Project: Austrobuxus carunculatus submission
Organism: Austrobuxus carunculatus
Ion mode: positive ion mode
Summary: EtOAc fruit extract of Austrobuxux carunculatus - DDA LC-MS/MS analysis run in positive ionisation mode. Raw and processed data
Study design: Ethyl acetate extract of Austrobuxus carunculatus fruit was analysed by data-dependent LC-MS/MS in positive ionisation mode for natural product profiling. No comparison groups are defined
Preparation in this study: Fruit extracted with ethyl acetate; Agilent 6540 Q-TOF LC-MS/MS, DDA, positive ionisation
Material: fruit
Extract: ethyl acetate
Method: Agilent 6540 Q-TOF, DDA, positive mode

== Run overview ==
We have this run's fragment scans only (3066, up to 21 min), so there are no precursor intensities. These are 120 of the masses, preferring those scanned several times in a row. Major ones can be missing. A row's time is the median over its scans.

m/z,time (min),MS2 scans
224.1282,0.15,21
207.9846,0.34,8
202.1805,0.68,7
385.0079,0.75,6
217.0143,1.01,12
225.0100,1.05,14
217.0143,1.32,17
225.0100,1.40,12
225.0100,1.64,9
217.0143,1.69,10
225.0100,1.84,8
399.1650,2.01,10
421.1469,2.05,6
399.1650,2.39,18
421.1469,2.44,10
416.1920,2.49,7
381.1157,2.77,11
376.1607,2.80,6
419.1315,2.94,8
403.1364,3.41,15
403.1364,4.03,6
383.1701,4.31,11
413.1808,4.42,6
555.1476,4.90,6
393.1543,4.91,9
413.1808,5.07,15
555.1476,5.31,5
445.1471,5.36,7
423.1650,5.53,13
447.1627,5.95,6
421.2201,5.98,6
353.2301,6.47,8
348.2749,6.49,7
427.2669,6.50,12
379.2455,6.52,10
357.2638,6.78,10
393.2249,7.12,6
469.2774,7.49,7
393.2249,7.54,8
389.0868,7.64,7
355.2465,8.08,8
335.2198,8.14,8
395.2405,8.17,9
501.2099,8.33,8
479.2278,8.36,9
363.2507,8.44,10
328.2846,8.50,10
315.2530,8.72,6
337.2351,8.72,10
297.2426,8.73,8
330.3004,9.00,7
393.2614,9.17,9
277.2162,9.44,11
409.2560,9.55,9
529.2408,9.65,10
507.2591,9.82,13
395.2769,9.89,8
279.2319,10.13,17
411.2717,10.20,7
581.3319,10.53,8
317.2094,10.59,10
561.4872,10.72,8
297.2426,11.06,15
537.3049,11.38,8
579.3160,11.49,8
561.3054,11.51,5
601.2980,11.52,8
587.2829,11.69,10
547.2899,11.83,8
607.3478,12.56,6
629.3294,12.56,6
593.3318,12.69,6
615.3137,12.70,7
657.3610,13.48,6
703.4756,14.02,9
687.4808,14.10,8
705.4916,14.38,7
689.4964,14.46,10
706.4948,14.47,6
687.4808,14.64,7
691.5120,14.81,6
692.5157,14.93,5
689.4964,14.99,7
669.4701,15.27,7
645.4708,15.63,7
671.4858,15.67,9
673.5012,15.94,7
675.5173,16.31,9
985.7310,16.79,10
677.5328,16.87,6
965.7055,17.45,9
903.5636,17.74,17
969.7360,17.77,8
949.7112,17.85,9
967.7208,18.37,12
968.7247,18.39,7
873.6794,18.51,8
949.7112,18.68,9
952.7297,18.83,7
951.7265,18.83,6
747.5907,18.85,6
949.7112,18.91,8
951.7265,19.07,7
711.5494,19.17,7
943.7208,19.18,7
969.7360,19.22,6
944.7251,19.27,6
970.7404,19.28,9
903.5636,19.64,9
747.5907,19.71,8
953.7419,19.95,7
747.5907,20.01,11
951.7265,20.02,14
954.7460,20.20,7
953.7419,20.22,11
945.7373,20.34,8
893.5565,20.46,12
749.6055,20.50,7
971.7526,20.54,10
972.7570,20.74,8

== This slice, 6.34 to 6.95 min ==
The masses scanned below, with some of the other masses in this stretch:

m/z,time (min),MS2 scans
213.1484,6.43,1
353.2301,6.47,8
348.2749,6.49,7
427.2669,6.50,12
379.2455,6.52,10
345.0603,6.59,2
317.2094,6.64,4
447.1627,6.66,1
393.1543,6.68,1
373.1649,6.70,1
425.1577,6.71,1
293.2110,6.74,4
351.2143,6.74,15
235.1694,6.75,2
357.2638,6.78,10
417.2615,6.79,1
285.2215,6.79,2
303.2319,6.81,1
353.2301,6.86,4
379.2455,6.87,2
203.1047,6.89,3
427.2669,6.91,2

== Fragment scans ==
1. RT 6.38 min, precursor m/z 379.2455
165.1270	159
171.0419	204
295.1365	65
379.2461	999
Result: Tentative composition C20H36NaO5+. Estimated probability 0.62.
Peaks:
165.1270 C11H17O+
379.2461 C20H36NaO5+ (precursor)
Ranked candidates for C20H36O5 [M+Na]+:
PGF1alpha (LMFA03010137), CCCCCC(O)C=CC1C(O)CC(O)C1CCCCCCC(=O)O (0.14)
other (0.86)

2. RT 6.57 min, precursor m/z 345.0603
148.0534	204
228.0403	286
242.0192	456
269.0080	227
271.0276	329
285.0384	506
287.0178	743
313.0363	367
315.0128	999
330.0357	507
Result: Likely formula C17H12O8 ([M+H]+, ion C17H13O8+). Estimated probability 0.94.
Peaks:
285.0384 C15H9O6+ (loss of C2H4O2)
330.0357 C16H10O8+•
Ranked candidates for C17H12O8 [M+H]+:
COc1cc2c(=O)oc3c(OC)c(O)cc4c(=O)oc(c1OC)c2c34 (0.37)
COc1c(OC)c2oc(=O)c3cc(O)c(O)c4oc(=O)c(c1C)c2c43 (0.13)
COc1cc2c(=O)oc3c(OC)c(OC)cc4c(=O)oc(c1O)c2c34 (0.10)
COc1cc2oc(=O)c3c(OC)c(O)cc4oc(=O)c(c1OC)c2c43 (0.03)
other (0.37)

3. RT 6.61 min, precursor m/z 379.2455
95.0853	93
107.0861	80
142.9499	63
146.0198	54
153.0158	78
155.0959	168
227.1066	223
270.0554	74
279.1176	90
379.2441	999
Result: Ion formula C20H36NaO5+; adduct and structure open. Another ion of the same compound would help confirm this.

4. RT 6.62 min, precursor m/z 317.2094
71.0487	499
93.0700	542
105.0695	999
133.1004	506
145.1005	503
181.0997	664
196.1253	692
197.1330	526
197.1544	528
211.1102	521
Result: Likely formula C18H30O3 ([M+Na]+, ion C18H30NaO3+). Another ion of the same compound would help confirm this. Estimated probability 0.73.
Peaks:
71.0487 C4H7O+
93.0700 C7H9+
105.0695 C8H9+
133.1004 C10H13+
145.1005 C11H13+
197.1330 C15H17+

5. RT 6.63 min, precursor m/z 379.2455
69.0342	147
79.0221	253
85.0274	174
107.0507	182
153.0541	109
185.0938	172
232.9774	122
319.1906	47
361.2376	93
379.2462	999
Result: Ion formula C20H36NaO5+; adduct and structure open. Another ion of the same compound would help confirm this.

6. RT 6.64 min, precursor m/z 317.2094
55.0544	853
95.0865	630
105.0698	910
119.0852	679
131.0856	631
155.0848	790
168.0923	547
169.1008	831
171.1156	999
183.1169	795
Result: Likely formula C18H30O3 ([M+Na]+, ion C18H30NaO3+). Another ion of the same compound would help confirm this. Estimated probability 0.70.
Peaks:
55.0544 C4H7+
105.0698 C8H9+
119.0852 C9H11+
131.0856 C10H11+
155.0848 C12H11+
169.1008 C13H13+

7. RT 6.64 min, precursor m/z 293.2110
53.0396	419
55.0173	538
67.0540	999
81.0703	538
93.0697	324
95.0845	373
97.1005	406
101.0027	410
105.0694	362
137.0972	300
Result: Likely formula C18H28O3 ([M+H]+, ion C18H29O3+). Estimated probability 0.74.
Peaks:
55.0173 C3H3O+
67.0540 C5H7+
81.0703 C6H9+
93.0697 C7H9+
95.0845 C7H11+
97.1005 C7H13+
105.0694 C8H9+

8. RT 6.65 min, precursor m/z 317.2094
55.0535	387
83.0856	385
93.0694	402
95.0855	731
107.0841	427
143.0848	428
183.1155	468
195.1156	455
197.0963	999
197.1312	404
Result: Small ions: 143.0848 C11H11+, 95.0855 C7H11+, 93.0694 C7H9+, 83.0856 C6H11+.

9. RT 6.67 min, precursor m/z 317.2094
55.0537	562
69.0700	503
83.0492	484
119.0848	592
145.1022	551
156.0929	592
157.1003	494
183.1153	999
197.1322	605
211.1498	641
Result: Small ions: 119.0848 C9H11+, 83.0492 C5H7O+, 69.0700 C5H9+, 55.0537 C4H7+.

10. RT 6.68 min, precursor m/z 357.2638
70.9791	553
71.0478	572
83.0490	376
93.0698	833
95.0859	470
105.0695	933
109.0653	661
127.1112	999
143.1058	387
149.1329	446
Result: Ion formula C20H37O5+; adduct and structure open. Estimated probability 0.92.
Peaks:
83.0490 C5H7O+
93.0698 C7H9+
95.0859 C7H11+
105.0695 C8H9+
109.0653 C7H9O+
127.1112 C8H15O+
143.1058 C8H15O2+
149.1329 C11H17+

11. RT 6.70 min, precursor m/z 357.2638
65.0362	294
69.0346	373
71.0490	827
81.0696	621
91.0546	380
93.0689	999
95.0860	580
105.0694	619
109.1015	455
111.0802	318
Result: Likely formula C20H36O5 ([M+H]+, ion C20H37O5+). Estimated probability 0.91.
Peaks:
71.0490 C4H7O+
81.0696 C6H9+
91.0546 C7H7+
93.0689 C7H9+
95.0860 C7H11+
105.0694 C8H9+
109.1015 C8H13+
111.0802 C7H11O+

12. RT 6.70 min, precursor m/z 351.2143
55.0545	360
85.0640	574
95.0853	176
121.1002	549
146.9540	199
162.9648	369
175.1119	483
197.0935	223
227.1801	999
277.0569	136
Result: Small ions: 95.0853 C7H11+, 55.0545 C4H7+.

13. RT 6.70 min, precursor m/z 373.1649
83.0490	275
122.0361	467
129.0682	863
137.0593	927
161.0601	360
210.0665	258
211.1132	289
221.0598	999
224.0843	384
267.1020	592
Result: Likely formula C21H24O6 ([M+H]+, ion C21H25O6+).

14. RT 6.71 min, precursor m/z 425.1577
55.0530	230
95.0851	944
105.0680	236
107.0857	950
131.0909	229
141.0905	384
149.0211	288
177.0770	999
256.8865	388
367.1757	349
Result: Tentative composition C22H26NaO7+. Estimated probability 0.64.
Peaks:
95.0851 C7H11+
107.0857 C8H11+
141.0905 C8H13O2+
149.0211 C6H6NaO3+

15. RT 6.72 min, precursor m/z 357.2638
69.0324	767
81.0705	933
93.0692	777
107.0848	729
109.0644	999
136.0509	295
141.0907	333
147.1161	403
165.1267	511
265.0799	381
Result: Tentative composition C20H37O5+. Estimated probability 0.88.
Peaks:
69.0324 C4H5O+
81.0705 C6H9+
93.0692 C7H9+
107.0848 C8H11+
109.0644 C7H9O+
136.0509 C8H8O2+•
141.0907 C8H13O2+
147.1161 C11H15+
165.1267 C11H17O+

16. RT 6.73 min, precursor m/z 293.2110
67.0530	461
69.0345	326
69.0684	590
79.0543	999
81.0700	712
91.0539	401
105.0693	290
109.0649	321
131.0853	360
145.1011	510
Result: Ion formula C18H29O3+; adduct and structure open. Estimated probability 1.00.
Peaks:
79.0543 C6H7+
81.0700 C6H9+
91.0539 C7H7+
105.0693 C8H9+
109.0649 C7H9O+
131.0853 C10H11+
145.1011 C11H13+

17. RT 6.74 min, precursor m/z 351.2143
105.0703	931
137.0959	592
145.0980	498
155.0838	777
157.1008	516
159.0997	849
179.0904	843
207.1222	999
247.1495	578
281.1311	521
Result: Small ions: 157.1008 C12H13+, 137.0959 C9H13O+, 105.0703 C8H9+.

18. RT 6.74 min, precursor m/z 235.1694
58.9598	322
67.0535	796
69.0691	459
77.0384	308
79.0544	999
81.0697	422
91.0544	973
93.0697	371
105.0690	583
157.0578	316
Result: Ion formula C15H23O2+; adduct and structure open. Estimated probability 1.00.
Peaks:
67.0535 C5H7+
69.0691 C5H9+
77.0384 C6H5+
79.0544 C6H7+
81.0697 C6H9+
91.0544 C7H7+
93.0697 C7H9+
105.0690 C8H9+
Ranked candidates:
Polygodial, CC1(C)CCCC2(C)C(C=O)C(C=O)=CCC12 as [M+H]+ (0.46)
Punctatin D, CC1(C)CC2C1(O)CCC1(C)C(O)C=CC21CO as [M+H-H2O]+ (0.04)
other (0.50)

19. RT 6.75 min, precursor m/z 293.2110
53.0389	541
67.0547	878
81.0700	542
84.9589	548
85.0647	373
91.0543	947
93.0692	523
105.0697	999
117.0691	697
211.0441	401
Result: Ion formula C18H29O3+; adduct and structure open. Estimated probability 1.00.
Peaks:
53.0389 C4H5+
67.0547 C5H7+
81.0700 C6H9+
85.0647 C5H9O+
91.0543 C7H7+
93.0692 C7H9+
105.0697 C8H9+
117.0691 C9H9+

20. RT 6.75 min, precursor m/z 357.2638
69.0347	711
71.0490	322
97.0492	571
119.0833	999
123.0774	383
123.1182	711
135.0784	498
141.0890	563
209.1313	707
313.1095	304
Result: Ion formula C20H37O5+; adduct and structure open. A better scan would help confirm this. Much of the strong signal is not assigned to this ion.

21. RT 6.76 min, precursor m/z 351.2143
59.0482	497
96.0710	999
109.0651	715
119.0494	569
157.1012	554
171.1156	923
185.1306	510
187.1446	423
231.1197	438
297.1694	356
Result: Small ions: 157.1012 C12H13+, 109.0651 C7H9O+.

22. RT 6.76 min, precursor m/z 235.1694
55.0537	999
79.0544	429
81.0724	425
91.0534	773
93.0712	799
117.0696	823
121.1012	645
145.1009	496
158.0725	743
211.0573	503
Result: Ion formula C15H23O2+; adduct and structure open. Estimated probability 1.00.
Peaks:
55.0537 C4H7+
79.0544 C6H7+
91.0534 C7H7+
117.0696 C9H9+
121.1012 C9H13+
145.1009 C11H13+ (loss of C4H10O2)

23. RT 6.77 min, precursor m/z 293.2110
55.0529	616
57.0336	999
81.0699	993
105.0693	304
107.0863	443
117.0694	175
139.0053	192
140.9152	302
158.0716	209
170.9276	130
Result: Ion formula C18H29O3+; adduct and structure open. Estimated probability 0.98.
Peaks:
57.0336 C3H5O+
81.0699 C6H9+
105.0693 C8H9+
107.0863 C8H11+
117.0694 C9H9+
158.0716 C11H10O+•

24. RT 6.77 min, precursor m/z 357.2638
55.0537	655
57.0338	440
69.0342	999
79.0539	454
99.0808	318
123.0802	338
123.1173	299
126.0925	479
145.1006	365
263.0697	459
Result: Ion formula C20H37O5+; adduct and structure open. Estimated probability 0.95.
Peaks:
55.0537 C4H7+
57.0338 C3H5O+
69.0342 C4H5O+
79.0539 C6H7+
99.0808 C6H11O+
123.0802 C8H11O+
123.1173 C9H15+
145.1006 C11H13+

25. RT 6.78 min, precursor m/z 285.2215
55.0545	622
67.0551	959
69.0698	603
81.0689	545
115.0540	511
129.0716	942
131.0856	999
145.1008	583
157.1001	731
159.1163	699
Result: Ion formula C20H29O+; adduct and structure open. Estimated probability 0.99.
Peaks:
55.0545 C4H7+
67.0551 C5H7+
69.0698 C5H9+
81.0689 C6H9+
115.0540 C9H7+
131.0856 C10H11+
145.1008 C11H13+
157.1001 C12H13+
159.1163 C12H15+

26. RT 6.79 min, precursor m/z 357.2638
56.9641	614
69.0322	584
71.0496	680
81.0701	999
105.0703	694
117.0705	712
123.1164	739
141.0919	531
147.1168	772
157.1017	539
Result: Tentative composition C20H37O5+. Estimated probability 0.89.
Peaks:
71.0496 C4H7O+
81.0701 C6H9+
105.0703 C8H9+
117.0705 C9H9+
123.1164 C9H15+
147.1168 C11H15+
157.1017 C12H13+

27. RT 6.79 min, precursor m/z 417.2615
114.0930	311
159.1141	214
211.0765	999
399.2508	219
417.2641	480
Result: Tentative composition C23H38NaO5+.

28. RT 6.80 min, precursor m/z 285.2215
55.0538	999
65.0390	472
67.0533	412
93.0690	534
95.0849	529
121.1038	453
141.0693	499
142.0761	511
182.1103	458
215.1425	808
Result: Ion formula C20H29O+; adduct and structure open.

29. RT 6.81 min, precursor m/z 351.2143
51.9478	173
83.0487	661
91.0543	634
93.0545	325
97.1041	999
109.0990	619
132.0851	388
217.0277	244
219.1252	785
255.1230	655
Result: Small ions: 93.0545 C3H9O3+, 91.0543 C7H7+, 83.0487 C5H7O+. Often a marker: 91.0543 (benzyl or tropylium); isomers are possible.

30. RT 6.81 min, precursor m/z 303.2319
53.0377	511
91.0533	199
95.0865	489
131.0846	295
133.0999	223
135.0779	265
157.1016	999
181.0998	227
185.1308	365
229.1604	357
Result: Ion formula C20H31O2+; adduct and structure open.

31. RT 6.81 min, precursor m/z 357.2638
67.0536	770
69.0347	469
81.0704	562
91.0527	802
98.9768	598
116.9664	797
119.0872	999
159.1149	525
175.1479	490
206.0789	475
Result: Likely formula C20H36O5 ([M+H]+, ion C20H37O5+). Much of the strong signal is not assigned to this ion.

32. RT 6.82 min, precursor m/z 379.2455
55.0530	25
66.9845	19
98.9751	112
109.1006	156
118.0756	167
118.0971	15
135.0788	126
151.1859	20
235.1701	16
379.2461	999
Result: Tentative composition C20H36NaO5+. Another ion of the same compound would help confirm this. Estimated probability 0.79.
Peaks:
109.1006 C8H13+
135.0788 C7H12NaO+
379.2461 C20H36NaO5+ (precursor)

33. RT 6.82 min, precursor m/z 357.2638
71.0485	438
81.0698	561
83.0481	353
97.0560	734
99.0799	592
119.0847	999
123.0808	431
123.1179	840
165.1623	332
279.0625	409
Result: Tentative composition C20H37O5+. Estimated probability 0.81.
Peaks:
71.0485 C4H7O+
81.0698 C6H9+
83.0481 C5H7O+
99.0799 C6H11O+
119.0847 C9H11+
123.0808 C8H11O+

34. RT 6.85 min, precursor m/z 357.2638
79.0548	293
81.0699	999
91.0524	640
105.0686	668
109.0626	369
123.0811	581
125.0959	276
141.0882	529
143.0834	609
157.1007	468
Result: Likely formula C20H36O5 ([M+H]+, ion C20H37O5+).

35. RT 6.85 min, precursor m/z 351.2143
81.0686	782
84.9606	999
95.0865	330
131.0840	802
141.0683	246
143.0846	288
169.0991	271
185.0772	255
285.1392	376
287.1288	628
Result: Tentative composition C18H32NaO5+. This spectrum alone may not be enough to confirm it.

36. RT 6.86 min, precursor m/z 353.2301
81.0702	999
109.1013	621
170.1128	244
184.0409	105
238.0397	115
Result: Ranked ion formulas (unconfirmed): C24H33S+ 0.20. Small ions: 109.1013 C8H13+, 81.0702 C6H9+.

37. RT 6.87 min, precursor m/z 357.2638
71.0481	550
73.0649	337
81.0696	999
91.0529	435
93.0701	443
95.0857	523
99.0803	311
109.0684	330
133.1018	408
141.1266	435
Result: Ion formula C20H37O5+; adduct and structure open. Estimated probability 0.98.
Peaks:
71.0481 C4H7O+
73.0649 C4H9O+
81.0696 C6H9+
93.0701 C7H9+
95.0857 C7H11+
99.0803 C6H11O+
133.1018 C10H13+
141.1266 C9H17O+

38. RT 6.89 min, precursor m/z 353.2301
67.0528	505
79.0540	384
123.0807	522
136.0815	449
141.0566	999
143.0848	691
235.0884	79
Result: Small ions: 143.0848 C11H11+, 123.0807 C8H11O+, 79.0540 C6H7+.

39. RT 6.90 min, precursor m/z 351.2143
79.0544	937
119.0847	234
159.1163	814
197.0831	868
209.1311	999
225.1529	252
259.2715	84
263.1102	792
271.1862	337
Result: Small ions: 159.1163 C12H15+, 119.0847 C9H11+, 79.0544 C6H7+.

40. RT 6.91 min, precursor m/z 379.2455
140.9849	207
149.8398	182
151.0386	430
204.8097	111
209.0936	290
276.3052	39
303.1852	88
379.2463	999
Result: Ion formula C20H36NaO5+; adduct and structure open. Another ion of the same compound would help confirm this.

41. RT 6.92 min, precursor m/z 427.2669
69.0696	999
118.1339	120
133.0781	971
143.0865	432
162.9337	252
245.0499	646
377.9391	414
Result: Small ions: 118.1339 C5H16N3+, 69.0696 C5H9+.

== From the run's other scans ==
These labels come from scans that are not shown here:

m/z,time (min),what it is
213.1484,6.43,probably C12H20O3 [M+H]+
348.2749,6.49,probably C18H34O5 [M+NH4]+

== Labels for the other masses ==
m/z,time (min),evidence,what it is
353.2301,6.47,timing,probably [M+Na]+ of the molecule that gives 348.2749 (C18H34O5)
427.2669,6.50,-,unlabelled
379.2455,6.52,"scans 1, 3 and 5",tentatively C20H36NaO5+
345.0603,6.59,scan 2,probably C17H12O8 [M+H]+
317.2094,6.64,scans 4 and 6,probably C18H30O3 [M+Na]+
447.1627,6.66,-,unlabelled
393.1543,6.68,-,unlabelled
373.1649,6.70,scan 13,probably C21H24O6 [M+H]+
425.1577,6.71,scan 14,tentatively C22H26NaO7+
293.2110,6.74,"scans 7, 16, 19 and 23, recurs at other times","probably C18H28O3 [M+H]+ (perhaps background, or a peak's tail)"
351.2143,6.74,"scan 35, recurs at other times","tentatively C18H32NaO5+ (perhaps background, or a peak's tail)"
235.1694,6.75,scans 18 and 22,C15H23O2+
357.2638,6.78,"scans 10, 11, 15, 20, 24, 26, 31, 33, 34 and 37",probably C20H36O5 [M+H]+
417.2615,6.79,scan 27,tentatively C23H38NaO5+
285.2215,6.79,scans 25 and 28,C20H29O+
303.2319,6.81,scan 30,probably C20H31O2+
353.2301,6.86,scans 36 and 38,unlabelled
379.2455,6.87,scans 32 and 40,tentatively C20H36NaO5+
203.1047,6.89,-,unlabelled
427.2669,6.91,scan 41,unlabelled

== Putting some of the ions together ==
- At 6.49 min, 2 masses probably come from one molecule, C18H34O5: 348.2749 [M+NH4]+ and 353.2301 [M+Na]+.